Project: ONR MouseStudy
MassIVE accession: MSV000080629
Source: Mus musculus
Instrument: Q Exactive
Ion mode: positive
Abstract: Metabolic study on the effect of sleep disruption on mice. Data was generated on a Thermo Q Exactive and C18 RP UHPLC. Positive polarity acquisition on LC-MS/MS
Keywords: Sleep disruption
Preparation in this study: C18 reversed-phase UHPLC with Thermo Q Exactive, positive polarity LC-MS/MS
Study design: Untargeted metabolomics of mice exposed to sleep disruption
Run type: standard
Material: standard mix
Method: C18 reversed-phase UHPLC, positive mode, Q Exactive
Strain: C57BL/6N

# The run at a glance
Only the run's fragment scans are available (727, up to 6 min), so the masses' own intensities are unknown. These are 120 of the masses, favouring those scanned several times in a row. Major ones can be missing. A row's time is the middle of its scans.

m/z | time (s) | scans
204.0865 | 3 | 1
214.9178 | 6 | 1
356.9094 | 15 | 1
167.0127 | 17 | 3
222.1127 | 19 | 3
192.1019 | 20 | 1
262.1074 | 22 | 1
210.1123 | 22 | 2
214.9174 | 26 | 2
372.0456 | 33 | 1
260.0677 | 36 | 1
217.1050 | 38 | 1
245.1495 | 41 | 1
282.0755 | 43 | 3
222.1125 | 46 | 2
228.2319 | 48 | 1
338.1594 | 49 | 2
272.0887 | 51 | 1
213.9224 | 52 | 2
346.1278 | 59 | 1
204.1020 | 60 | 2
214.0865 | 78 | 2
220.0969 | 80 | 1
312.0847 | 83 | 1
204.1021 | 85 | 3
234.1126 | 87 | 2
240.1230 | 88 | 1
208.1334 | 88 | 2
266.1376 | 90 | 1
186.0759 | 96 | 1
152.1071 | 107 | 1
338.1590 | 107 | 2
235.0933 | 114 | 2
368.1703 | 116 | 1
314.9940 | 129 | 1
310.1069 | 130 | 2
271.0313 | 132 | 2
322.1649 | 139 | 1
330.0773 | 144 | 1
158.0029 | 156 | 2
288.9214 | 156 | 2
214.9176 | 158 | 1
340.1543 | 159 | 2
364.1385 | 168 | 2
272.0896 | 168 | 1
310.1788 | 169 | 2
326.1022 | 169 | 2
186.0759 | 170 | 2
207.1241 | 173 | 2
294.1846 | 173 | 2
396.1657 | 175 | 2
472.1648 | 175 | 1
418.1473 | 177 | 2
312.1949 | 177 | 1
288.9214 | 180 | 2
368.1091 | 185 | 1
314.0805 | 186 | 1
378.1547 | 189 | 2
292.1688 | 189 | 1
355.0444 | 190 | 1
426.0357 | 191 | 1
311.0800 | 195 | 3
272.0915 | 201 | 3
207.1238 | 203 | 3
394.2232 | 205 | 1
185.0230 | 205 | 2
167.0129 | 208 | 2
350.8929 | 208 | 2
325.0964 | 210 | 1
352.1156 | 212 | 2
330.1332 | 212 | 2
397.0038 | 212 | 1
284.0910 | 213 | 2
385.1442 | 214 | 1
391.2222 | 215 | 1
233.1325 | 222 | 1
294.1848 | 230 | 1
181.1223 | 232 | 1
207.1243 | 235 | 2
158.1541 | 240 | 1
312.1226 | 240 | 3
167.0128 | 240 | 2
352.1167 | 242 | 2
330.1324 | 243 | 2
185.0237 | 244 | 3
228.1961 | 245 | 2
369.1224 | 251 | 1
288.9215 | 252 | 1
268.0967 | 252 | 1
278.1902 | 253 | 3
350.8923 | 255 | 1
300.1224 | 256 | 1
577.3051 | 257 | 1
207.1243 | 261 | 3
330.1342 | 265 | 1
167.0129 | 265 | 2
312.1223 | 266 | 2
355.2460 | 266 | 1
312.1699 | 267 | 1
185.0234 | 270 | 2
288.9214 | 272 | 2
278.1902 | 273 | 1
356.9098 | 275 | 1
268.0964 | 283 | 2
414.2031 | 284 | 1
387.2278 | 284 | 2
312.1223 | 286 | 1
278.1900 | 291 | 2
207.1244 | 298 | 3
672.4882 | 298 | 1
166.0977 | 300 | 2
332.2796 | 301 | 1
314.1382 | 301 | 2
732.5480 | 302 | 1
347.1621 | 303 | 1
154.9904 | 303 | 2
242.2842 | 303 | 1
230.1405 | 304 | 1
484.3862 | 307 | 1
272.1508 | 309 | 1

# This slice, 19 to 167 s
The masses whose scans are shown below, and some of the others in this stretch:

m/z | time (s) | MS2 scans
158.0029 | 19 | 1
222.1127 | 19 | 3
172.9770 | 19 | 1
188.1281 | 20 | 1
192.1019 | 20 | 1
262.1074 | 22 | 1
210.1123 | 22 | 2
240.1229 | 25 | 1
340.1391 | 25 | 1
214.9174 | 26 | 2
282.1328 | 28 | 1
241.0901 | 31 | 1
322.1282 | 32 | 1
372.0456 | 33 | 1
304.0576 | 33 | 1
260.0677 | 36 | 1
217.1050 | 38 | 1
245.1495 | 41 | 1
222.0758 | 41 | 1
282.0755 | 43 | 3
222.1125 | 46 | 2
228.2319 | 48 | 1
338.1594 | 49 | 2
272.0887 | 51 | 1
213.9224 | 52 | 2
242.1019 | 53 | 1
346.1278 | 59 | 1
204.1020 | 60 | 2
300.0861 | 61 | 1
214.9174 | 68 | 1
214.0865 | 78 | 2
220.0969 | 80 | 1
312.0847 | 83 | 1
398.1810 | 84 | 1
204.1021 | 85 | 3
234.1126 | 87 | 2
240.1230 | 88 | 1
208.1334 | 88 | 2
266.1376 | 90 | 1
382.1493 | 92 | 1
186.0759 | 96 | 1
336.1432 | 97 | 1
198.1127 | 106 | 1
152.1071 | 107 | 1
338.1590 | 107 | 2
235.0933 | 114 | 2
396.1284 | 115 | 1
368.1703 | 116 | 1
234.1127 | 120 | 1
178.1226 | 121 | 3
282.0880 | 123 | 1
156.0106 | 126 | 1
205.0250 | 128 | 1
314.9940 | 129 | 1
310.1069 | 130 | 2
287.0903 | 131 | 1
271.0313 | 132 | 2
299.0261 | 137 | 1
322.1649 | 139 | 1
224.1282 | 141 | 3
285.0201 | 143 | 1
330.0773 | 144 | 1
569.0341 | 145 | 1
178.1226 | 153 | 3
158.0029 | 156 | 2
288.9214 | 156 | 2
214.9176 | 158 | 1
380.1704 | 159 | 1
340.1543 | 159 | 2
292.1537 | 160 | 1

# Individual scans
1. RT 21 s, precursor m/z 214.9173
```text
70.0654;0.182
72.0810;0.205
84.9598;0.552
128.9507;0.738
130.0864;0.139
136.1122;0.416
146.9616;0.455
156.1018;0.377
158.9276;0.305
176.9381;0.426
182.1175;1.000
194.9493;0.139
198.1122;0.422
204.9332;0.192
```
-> Likely inorganic or metal-containing ion. (p = 0.80)

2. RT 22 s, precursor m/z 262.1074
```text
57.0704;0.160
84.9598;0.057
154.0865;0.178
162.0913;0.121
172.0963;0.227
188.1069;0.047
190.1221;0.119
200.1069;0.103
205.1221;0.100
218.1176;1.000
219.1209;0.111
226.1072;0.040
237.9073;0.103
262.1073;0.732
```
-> Likely formula C14H15NO4 ([M+H]+, ion C14H16NO4+). (p = 0.88).
Chance of each structure for C14H15NO4 [M+H]+: 0.49 C=C1CCn2c1cc1c(c2=O)COC(=O)C1(O)CC; 0.06 CCC1(C)C(=O)OCc2c1cc1n(c2=O)CCC1=O; 0.45 none of these

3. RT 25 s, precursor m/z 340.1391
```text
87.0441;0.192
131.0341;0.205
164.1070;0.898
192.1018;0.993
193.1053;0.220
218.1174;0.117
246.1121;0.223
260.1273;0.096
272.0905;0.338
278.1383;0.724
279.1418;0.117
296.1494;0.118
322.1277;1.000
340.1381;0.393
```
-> Best ion formula, uncertain: C16H22NO7+. (p = 0.65)

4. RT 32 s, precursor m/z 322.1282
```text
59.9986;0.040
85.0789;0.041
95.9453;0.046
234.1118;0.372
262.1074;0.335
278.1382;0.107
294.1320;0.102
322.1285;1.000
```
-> Likely formula C16H19NO6 ([M+H]+, ion C16H20NO6+). (p = 0.97)

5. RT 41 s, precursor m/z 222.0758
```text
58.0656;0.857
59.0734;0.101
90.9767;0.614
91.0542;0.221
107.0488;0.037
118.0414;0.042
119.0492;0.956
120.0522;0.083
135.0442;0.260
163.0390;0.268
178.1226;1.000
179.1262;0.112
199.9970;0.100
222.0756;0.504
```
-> Best ion formula, uncertain: C11H12NO4+. (p = 0.59)

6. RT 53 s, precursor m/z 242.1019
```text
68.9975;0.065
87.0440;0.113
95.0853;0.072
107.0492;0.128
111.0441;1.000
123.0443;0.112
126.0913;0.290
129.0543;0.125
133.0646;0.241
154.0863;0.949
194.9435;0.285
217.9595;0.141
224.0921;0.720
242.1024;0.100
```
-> Likely formula C11H15NO5 ([M+H]+, ion C11H16NO5+). (p = 0.88)

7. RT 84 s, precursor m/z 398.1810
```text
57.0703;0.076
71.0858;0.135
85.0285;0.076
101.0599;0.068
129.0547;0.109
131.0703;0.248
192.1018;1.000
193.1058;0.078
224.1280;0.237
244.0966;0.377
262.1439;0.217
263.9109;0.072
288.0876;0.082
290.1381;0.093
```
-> Best ion formula, uncertain: C19H28NO8+. (p = 0.75)

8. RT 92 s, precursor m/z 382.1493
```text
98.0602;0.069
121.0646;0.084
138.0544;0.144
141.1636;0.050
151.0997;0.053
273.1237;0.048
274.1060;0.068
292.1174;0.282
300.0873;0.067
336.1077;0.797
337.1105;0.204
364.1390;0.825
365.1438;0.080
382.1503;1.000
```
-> Likely formula C18H23NO8 ([M+H]+, ion C18H24NO8+). (p = 0.85)

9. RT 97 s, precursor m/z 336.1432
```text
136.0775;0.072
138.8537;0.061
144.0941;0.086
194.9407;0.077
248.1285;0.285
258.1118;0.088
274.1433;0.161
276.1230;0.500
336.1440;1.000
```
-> Ion formula C17H22NO6+; adduct and structure open. (p = 0.99)

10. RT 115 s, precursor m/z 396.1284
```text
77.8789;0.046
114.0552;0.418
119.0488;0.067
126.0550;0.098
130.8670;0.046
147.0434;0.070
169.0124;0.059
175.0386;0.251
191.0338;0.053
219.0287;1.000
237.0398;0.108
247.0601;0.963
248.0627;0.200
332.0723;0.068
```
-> Best ion formula, uncertain: C18H22NO9+. This ion alone may not settle the call. (p = 0.52)

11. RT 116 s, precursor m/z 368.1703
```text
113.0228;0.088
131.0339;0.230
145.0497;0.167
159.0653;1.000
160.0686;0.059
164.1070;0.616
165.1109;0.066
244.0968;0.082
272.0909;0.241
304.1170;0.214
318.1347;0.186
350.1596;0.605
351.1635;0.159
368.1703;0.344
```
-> Likely formula C18H25NO7 ([M+H]+, ion C18H26NO7+). (p = 0.85)

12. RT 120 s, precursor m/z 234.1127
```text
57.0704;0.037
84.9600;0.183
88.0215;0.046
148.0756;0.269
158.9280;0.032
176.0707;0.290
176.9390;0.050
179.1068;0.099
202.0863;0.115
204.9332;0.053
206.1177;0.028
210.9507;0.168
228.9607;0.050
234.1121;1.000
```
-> Ion formula C13H16NO3+; adduct and structure open. (p = 1.00)

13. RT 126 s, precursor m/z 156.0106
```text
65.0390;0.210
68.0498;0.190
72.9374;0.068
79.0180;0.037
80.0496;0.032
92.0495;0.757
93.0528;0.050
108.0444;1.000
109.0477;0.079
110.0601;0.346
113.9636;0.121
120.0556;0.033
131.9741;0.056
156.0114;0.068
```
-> C6H7NO3S, seen as [M+H-H2O]+; assigned to Sulfanilic acid, Nc1ccc(S(=O)(=O)O)cc1. (p = 0.98).
Chance of each structure for C6H7NO3S [M+H-H2O]+: 0.98 Sulfanilic acid, Nc1ccc(S(=O)(=O)O)cc1; 0.02 none of these

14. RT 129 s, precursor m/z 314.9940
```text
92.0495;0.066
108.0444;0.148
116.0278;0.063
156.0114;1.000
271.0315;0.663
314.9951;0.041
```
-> By mass alone: 108.0444 C6H6NO+, 92.0495 C6H6N+. No confident formula. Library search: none.

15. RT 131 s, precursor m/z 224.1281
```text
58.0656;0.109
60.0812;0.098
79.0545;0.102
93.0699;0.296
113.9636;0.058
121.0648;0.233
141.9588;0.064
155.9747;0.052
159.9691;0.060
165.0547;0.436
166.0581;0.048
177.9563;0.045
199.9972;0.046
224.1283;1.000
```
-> Ion formula C12H18NO3+; adduct and structure open. (p = 1.00)

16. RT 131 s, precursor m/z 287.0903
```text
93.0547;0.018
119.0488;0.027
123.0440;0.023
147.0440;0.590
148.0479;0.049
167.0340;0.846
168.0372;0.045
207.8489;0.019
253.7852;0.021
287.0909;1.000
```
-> Level 2: Sakuranetin | C16H14O5 | [M+H]+ | c1cc(C2CC(=O)c3c(O)cc(OC)cc3O2)ccc1O. Class: Phenylpropanoids and polyketides / Flavonoids.

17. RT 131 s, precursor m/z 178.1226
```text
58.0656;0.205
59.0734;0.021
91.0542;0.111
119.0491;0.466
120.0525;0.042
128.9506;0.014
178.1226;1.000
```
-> Ion formula C11H16NO+; adduct and structure open. (p = 1.00). Likely class: Benzene and substituted derivatives.
Chance of each structure for C11H16NO [M]+: 0.34 (3-formylphenyl)methyl-trimethylazanium, C[N+](C)(C)Cc1cccc(C=O)c1; 0.27 (2-formylphenyl)methyl-trimethylazanium, C[N+](C)(C)Cc1ccccc1C=O; 0.16 trimethyl(phenacyl)azanium, C[N+](C)(C)CC(=O)c1ccccc1; 0.04 (4-formylphenyl)methyl-trimethylazanium, C[N+](C)(C)Cc1ccc(C=O)cc1; 0.19 none of these

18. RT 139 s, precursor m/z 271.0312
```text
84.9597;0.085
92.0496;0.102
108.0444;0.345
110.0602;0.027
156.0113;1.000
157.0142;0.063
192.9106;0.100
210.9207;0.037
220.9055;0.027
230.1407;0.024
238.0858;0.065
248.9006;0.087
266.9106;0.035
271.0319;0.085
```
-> C9H10N4O2S2, seen as [M+H]+; assigned to sulfamethizole, Cc1nnc(NS(=O)(=O)c2ccc(N)cc2)s1. (p = 0.90).
Chance of each structure for C9H10N4O2S2 [M+H]+: 0.90 sulfamethizole, Cc1nnc(NS(=O)(=O)c2ccc(N)cc2)s1; 0.10 none of these

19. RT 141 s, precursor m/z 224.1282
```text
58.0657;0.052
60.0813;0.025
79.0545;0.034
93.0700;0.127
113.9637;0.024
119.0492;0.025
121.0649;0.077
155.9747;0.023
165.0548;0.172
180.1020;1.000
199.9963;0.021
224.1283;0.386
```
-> Ion formula C12H18NO3+; adduct and structure open. (p = 0.99)

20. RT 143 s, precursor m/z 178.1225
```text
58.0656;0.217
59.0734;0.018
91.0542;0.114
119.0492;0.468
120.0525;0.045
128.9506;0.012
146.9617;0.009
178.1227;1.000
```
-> Ion formula C11H16NO+; adduct and structure open. (p = 1.00). Likely class: Benzene and substituted derivatives.
Chance of each structure for C11H16NO [M]+: 0.34 (3-formylphenyl)methyl-trimethylazanium, C[N+](C)(C)Cc1cccc(C=O)c1; 0.27 (2-formylphenyl)methyl-trimethylazanium, C[N+](C)(C)Cc1ccccc1C=O; 0.16 trimethyl(phenacyl)azanium, C[N+](C)(C)CC(=O)c1ccccc1; 0.04 (4-formylphenyl)methyl-trimethylazanium, C[N+](C)(C)Cc1ccc(C=O)cc1; 0.19 none of these

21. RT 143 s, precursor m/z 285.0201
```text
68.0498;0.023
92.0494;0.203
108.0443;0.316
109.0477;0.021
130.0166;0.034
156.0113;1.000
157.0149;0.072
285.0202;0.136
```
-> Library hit: Sulfachloropyridazine; C10H9ClN4O2S; [M+H]+; Nc1ccc(S(=O)(=O)Nc2ccc(Cl)nn2)cc1. Ambiguous: Sulfaclozine (Nc1ccc(S(=O)(=O)Nc2cncc(Cl)n2)cc1) fits too. (Benzenoids / Benzene and substituted derivatives)

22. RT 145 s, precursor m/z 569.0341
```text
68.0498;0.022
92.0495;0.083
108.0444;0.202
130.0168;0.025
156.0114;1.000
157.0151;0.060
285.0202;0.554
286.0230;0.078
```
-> Comes out with scan 21, and together they fit one molecule, C10H9ClN4O2S, as [M+H]+ there and [2M+H]+ here. The ion is then C20H19Cl2N8O4S2+.

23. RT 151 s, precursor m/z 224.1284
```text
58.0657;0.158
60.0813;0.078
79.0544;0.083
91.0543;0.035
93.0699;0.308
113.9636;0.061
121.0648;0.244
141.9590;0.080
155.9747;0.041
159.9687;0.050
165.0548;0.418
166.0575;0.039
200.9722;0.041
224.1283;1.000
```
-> Ion formula C12H18NO3+; adduct and structure open. (p = 1.00)

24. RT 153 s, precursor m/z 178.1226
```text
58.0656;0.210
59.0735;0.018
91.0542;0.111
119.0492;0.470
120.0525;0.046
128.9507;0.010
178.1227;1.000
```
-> Ion formula C11H16NO+; adduct and structure open. (p = 1.00). Likely class: Benzene and substituted derivatives.
Chance of each structure for C11H16NO [M]+: 0.34 (3-formylphenyl)methyl-trimethylazanium, C[N+](C)(C)Cc1cccc(C=O)c1; 0.27 (2-formylphenyl)methyl-trimethylazanium, C[N+](C)(C)Cc1ccccc1C=O; 0.16 trimethyl(phenacyl)azanium, C[N+](C)(C)CC(=O)c1ccccc1; 0.04 (4-formylphenyl)methyl-trimethylazanium, C[N+](C)(C)Cc1ccc(C=O)cc1; 0.19 none of these

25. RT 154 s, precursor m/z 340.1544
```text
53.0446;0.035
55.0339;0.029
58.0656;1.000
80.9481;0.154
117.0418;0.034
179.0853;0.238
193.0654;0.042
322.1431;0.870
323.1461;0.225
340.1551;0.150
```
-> Ion formula C20H22NO4+; adduct and structure open. (p = 0.97)

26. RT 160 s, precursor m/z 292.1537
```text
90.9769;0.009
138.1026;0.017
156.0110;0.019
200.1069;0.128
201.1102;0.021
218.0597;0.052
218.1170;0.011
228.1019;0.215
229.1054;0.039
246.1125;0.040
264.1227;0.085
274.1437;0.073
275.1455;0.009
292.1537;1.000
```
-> Likely formula C16H21NO4 ([M+H]+, ion C16H22NO4+). (p = 0.96)

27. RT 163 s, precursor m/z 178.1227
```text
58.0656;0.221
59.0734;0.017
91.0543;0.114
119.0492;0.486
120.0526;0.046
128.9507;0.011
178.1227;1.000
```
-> Ion formula C11H16NO+; adduct and structure open. (p = 1.00). Likely class: Benzene and substituted derivatives.
Chance of each structure for C11H16NO [M]+: 0.34 (3-formylphenyl)methyl-trimethylazanium, C[N+](C)(C)Cc1cccc(C=O)c1; 0.27 (2-formylphenyl)methyl-trimethylazanium, C[N+](C)(C)Cc1ccccc1C=O; 0.16 trimethyl(phenacyl)azanium, C[N+](C)(C)CC(=O)c1ccccc1; 0.04 (4-formylphenyl)methyl-trimethylazanium, C[N+](C)(C)Cc1ccc(C=O)cc1; 0.19 none of these

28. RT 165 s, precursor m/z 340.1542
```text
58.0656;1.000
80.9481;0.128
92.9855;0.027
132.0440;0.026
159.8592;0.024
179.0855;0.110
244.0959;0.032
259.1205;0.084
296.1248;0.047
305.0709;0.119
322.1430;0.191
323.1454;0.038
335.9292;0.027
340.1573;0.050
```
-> Ion formula C20H22NO4+; adduct and structure open. (p = 0.97)

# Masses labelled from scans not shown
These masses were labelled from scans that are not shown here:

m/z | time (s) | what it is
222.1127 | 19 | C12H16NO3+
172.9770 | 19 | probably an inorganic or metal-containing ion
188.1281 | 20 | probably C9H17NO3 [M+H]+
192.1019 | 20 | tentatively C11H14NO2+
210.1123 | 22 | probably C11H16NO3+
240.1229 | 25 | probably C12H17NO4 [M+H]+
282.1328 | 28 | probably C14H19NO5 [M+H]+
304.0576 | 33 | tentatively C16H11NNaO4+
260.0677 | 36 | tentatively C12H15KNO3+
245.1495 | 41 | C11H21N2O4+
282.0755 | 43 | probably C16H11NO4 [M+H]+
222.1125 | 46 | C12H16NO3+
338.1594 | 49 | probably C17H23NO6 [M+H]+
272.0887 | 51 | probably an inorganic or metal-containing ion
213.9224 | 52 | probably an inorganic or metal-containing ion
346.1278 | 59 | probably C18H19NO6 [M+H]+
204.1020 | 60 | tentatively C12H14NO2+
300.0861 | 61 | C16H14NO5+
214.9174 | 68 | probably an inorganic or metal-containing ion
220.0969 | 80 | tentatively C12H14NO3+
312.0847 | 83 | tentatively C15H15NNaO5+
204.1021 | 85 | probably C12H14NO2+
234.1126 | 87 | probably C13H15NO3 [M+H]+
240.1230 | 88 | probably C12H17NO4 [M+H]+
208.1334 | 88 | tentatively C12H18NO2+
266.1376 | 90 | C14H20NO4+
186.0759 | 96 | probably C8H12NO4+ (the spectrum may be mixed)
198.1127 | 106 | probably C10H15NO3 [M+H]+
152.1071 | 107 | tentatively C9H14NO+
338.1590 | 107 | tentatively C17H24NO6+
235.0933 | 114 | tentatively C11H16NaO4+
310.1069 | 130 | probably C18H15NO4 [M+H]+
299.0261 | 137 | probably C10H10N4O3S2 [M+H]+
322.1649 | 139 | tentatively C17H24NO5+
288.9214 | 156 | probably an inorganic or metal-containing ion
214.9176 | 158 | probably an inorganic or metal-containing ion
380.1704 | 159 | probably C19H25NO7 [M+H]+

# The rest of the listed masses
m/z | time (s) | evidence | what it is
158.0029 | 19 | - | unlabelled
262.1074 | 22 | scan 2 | probably C14H15NO4 [M+H]+
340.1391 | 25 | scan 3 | tentatively C16H22NO7+
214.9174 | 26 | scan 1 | probably an inorganic or metal-containing ion
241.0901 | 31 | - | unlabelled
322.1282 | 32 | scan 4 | probably C16H19NO6 [M+H]+
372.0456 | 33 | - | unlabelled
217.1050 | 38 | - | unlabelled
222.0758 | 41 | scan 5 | tentatively C11H12NO4+
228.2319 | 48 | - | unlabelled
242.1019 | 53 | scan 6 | probably C11H15NO5 [M+H]+
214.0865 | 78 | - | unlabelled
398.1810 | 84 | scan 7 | tentatively C19H28NO8+
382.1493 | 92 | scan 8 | probably C18H23NO8 [M+H]+
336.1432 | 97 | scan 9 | C17H22NO6+
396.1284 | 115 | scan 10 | tentatively C18H22NO9+
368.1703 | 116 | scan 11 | probably C18H25NO7 [M+H]+
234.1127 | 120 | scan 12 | C13H16NO3+
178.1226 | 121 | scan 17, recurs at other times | C11H16NO+ (perhaps background, or a peak's tail)
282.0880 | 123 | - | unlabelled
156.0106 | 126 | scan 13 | Sulfanilic acid, C6H7NO3S [M+H-H2O]+, usually a lab contaminant
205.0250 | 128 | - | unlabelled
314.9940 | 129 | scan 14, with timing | probably [M+2Na-H]+ of the molecule that gives 271.0313 (sulfamethizole), often an added standard
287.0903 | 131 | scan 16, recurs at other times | putatively Sakuranetin, C16H14O5 [M+H]+ (perhaps background, or a peak's tail)
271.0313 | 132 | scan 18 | sulfamethizole, C9H10N4O2S2 [M+H]+, often an added standard
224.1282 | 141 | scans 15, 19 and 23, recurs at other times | C12H18NO3+ (perhaps background, or a peak's tail)
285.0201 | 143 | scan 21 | putatively Sulfachloropyridazine or an isomer, C10H9ClN4O2S [M+H]+, often an added standard
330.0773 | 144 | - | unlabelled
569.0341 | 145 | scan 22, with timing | probably [2M+H]+ of the molecule that gives 285.0201 (putatively Sulfachloropyridazine or an isomer), often an added standard
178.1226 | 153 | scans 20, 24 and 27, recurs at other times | C11H16NO+ (perhaps background, or a peak's tail)
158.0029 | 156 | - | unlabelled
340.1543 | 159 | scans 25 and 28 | C20H22NO4+
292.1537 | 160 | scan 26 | probably C16H21NO4 [M+H]+

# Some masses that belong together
- At 132 s, 2 masses probably come from one molecule, sulfamethizole (C9H10N4O2S2), often an added standard: 271.0313 [M+H]+ and 314.9940 [M+2Na-H]+.
- At 143 s, 2 masses probably come from one molecule, putatively Sulfachloropyridazine or an isomer (C10H9ClN4O2S), often an added standard: 285.0201 [M+H]+ and 569.0341 [2M+H]+.